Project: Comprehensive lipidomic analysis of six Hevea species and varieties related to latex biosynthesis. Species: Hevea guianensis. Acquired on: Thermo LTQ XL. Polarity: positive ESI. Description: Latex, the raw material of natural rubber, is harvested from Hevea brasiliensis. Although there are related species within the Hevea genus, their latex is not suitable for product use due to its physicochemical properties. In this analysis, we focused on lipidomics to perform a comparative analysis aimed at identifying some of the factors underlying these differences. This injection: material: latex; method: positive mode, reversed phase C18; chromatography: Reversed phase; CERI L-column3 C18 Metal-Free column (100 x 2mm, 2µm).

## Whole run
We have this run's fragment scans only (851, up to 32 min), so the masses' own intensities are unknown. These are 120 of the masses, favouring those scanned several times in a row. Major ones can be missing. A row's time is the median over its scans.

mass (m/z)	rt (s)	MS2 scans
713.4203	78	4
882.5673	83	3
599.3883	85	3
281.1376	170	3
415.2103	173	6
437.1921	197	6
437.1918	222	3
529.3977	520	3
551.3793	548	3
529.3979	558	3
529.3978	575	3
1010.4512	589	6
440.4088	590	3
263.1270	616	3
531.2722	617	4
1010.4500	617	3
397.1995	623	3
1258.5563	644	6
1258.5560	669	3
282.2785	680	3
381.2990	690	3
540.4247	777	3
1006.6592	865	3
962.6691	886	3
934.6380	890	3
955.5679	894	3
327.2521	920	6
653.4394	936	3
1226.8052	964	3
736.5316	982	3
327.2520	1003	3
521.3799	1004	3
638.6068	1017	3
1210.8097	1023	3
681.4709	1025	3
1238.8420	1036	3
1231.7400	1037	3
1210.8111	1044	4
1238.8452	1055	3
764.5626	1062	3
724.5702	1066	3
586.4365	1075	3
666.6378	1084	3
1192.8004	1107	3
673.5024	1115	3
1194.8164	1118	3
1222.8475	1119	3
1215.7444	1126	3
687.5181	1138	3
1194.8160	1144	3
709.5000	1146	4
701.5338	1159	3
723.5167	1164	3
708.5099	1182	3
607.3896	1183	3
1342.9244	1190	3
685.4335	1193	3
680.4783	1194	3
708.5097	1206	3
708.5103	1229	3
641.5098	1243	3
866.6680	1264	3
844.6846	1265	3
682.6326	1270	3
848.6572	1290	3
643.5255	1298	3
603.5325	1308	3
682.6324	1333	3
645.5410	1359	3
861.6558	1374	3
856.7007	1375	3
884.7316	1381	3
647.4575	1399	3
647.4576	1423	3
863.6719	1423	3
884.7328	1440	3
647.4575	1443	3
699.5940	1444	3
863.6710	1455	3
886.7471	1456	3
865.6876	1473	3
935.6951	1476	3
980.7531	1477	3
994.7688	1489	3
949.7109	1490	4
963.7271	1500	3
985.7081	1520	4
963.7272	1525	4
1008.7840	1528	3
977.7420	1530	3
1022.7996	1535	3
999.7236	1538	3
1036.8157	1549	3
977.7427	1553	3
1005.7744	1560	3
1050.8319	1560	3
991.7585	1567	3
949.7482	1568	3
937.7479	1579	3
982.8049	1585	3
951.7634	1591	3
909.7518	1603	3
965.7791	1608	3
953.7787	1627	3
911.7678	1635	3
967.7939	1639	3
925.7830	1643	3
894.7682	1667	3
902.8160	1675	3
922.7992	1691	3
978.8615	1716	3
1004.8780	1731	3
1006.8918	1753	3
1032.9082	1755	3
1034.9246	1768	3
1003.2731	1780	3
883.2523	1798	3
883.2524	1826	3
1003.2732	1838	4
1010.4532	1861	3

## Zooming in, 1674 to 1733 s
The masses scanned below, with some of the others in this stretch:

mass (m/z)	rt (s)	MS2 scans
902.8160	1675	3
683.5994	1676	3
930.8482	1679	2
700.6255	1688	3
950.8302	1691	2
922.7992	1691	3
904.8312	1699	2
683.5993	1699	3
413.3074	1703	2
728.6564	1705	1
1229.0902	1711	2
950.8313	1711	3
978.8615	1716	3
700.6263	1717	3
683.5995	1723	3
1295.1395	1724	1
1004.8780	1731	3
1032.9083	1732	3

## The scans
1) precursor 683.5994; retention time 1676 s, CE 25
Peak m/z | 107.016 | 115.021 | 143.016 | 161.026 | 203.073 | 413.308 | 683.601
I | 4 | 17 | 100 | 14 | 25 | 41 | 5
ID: [M+H]+ of C42H82O4S; a weak lead is octadecyl 3-(3-octadecoxy-3-oxopropyl)sulfanylpropanoate, CCCCCCCCCCCCCCCCCCOC(=O)CCSCCC(=O)OCCCCCCCCCCCCCCCCCC or something close to it.
Fragment ions:
107.016 C3H7O2S+
115.021 C5H7OS+
143.016 C6H7O2S+
161.026 C6H9O3S+
203.073 C9H15O3S+
683.601 C42H83O4S+ precursor

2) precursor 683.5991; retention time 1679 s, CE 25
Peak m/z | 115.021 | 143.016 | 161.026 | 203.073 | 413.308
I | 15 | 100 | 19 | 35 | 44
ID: [M+H]+ of C42H82O4S; a weak lead is octadecyl 3-(3-octadecoxy-3-oxopropyl)sulfanylpropanoate, CCCCCCCCCCCCCCCCCCOC(=O)CCSCCC(=O)OCCCCCCCCCCCCCCCCCC or something close to it.
Fragment ions:
115.021 C5H7OS+
143.016 C6H7O2S+
161.026 C6H9O3S+
203.073 C9H15O3S+
413.308 C24H45O3S+

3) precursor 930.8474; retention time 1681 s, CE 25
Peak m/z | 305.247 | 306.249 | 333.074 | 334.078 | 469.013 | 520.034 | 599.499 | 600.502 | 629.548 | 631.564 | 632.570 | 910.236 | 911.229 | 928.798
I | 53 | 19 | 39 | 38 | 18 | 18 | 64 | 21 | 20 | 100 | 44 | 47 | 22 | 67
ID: Composition C59H112NO6+; not identified further. A better scan would help confirm this.

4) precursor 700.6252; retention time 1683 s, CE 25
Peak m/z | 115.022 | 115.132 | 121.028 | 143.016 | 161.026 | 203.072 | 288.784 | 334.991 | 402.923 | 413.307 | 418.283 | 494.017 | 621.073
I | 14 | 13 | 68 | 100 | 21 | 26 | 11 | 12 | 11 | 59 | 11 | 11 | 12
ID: Best ion formula, uncertain: C42H86NO4S+. This ion alone may not settle the call.
Fragment ions:
115.022 C5H7OS+
121.028 C7H5O2+
143.016 C6H7O2S+
161.026 C6H9O3S+

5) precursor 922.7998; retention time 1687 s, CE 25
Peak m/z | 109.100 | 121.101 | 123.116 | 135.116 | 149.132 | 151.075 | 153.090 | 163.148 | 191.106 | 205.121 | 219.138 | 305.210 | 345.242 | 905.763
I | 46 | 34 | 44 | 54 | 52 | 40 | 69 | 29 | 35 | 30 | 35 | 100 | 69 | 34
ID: No confident formula. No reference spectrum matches.

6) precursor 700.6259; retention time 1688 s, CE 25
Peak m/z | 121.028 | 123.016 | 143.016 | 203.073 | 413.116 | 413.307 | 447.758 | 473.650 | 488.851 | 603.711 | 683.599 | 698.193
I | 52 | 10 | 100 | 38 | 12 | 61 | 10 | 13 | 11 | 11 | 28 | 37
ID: Best ion formula, uncertain: C42H86NO4S+. This ion alone may not settle the call.
Fragment ions:
121.028 C7H5O2+
143.016 C6H7O2S+
203.073 C9H15O3S+
683.599 C42H83O4S+ loss of NH3

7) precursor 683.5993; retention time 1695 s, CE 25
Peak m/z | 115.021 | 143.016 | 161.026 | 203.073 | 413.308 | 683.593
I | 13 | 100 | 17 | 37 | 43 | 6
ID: [M+H]+ of C42H82O4S; a weak lead is octadecyl 3-(3-octadecoxy-3-oxopropyl)sulfanylpropanoate, CCCCCCCCCCCCCCCCCCOC(=O)CCSCCC(=O)OCCCCCCCCCCCCCCCCCC or something close to it.
Fragment ions:
115.021 C5H7OS+
143.016 C6H7O2S+
161.026 C6H9O3S+
203.073 C9H15O3S+
683.593 C42H83O4S+ precursor

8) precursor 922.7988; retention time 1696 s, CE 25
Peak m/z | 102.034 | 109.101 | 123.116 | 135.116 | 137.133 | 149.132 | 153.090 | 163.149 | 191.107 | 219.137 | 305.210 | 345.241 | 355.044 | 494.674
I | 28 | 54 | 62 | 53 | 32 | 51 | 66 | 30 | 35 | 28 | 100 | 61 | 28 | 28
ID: No confident formula. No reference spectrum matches.

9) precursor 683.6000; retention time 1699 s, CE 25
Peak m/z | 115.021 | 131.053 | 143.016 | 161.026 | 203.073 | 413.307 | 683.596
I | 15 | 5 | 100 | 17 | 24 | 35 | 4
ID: [M+H]+ of C42H82O4S; a weak lead is octadecyl 3-(3-octadecoxy-3-oxopropyl)sulfanylpropanoate, CCCCCCCCCCCCCCCCCCOC(=O)CCSCCC(=O)OCCCCCCCCCCCCCCCCCC or something close to it.
Fragment ions:
115.021 C5H7OS+
131.053 C6H11OS+
143.016 C6H7O2S+
161.026 C6H9O3S+
203.073 C9H15O3S+
413.307 C24H45O3S+
683.596 C42H83O4S+ precursor

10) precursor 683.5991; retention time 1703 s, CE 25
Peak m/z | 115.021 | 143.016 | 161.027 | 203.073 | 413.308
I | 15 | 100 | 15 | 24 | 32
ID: [M+H]+ of C42H82O4S; a weak lead is octadecyl 3-(3-octadecoxy-3-oxopropyl)sulfanylpropanoate, CCCCCCCCCCCCCCCCCCOC(=O)CCSCCC(=O)OCCCCCCCCCCCCCCCCCC or something close to it.
Fragment ions:
115.021 C5H7OS+
143.016 C6H7O2S+
161.027 C6H9O3S+
203.073 C9H15O3S+

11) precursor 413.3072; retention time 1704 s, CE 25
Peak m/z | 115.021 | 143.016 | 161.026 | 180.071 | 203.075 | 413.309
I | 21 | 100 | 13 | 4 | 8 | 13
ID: Best ion formula, uncertain: C24H45O3S+. Possibly formed in the source.
Fragment ions:
115.021 C5H7OS+
143.016 C6H7O2S+
161.026 C6H9O3S+
413.309 C24H45O3S+ precursor

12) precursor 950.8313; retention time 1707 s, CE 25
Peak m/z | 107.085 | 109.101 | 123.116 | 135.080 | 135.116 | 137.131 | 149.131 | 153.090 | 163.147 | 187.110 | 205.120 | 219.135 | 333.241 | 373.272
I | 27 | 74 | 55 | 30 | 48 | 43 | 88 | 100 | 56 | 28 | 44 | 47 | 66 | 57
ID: No confident formula. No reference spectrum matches.

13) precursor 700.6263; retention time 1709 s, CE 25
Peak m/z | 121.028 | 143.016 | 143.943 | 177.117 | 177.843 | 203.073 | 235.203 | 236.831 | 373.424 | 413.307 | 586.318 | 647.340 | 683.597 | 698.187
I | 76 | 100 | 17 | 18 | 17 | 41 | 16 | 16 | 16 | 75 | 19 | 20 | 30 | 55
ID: Best ion formula, uncertain: C42H86NO4S+. This ion alone may not settle the call.

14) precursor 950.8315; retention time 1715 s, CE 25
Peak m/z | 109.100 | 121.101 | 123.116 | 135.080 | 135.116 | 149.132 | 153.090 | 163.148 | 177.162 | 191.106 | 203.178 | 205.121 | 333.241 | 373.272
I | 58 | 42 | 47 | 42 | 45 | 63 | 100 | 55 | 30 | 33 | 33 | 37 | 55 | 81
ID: No confident formula. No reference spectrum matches.

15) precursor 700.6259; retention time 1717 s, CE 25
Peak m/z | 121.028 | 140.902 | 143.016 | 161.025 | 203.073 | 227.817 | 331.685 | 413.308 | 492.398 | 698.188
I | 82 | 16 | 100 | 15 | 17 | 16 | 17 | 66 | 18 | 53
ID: Best ion formula, uncertain: C42H86NO4S+. This ion alone may not settle the call.

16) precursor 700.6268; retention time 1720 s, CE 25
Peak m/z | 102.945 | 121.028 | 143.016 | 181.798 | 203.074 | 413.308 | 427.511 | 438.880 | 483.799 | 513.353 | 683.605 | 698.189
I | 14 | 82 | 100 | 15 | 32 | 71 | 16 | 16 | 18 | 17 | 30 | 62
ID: Best ion formula, uncertain: C42H86NO4S+. This ion alone may not settle the call.

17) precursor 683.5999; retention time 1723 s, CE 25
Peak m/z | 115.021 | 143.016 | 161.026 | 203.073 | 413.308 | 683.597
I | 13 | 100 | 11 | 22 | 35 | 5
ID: [M+H]+ of C42H82O4S; a weak lead is octadecyl 3-(3-octadecoxy-3-oxopropyl)sulfanylpropanoate, CCCCCCCCCCCCCCCCCCOC(=O)CCSCCC(=O)OCCCCCCCCCCCCCCCCCC or something close to it.
Fragment ions:
115.021 C5H7OS+
143.016 C6H7O2S+
161.026 C6H9O3S+
203.073 C9H15O3S+
683.597 C42H83O4S+ precursor

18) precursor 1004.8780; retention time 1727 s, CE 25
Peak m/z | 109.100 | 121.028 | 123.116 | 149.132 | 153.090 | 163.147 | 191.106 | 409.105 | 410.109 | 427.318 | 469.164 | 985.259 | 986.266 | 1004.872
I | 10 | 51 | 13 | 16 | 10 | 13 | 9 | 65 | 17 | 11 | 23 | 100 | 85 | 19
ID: No confident formula. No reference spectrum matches.

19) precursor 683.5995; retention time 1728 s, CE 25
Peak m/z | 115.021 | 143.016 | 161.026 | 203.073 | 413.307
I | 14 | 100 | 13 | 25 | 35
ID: [M+H]+ of C42H82O4S; a weak lead is octadecyl 3-(3-octadecoxy-3-oxopropyl)sulfanylpropanoate, CCCCCCCCCCCCCCCCCCOC(=O)CCSCCC(=O)OCCCCCCCCCCCCCCCCCC or something close to it.
Fragment ions:
115.021 C5H7OS+
143.016 C6H7O2S+
161.026 C6H9O3S+
203.073 C9H15O3S+
413.307 C24H45O3S+

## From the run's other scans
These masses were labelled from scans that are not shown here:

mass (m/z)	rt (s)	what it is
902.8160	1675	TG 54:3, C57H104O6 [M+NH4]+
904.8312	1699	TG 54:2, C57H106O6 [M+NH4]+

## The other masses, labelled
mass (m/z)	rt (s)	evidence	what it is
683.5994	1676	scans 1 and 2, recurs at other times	tentatively octadecyl 3-(3-octadecoxy-3-oxopropyl)sulfanylpropanoate or an isomer, C42H82O4S [M+H]+, usually a lab contaminant (perhaps background, or a peak's tail)
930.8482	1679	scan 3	probably C59H112NO6+
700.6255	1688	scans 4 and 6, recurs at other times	tentatively C42H86NO4S+ (perhaps background, or a peak's tail)
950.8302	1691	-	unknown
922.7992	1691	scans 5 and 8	unknown
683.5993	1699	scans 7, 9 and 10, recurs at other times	tentatively octadecyl 3-(3-octadecoxy-3-oxopropyl)sulfanylpropanoate or an isomer, C42H82O4S [M+H]+, usually a lab contaminant (perhaps background, or a peak's tail)
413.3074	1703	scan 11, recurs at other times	tentatively C24H45O3S+ (perhaps background, or a peak's tail)
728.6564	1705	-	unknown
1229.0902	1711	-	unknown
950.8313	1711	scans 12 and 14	unknown
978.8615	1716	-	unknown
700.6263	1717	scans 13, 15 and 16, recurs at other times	tentatively C42H86NO4S+ (perhaps background, or a peak's tail)
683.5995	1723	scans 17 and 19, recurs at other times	tentatively octadecyl 3-(3-octadecoxy-3-oxopropyl)sulfanylpropanoate or an isomer, C42H82O4S [M+H]+, usually a lab contaminant (perhaps background, or a peak's tail)
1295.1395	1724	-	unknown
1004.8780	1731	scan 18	unknown
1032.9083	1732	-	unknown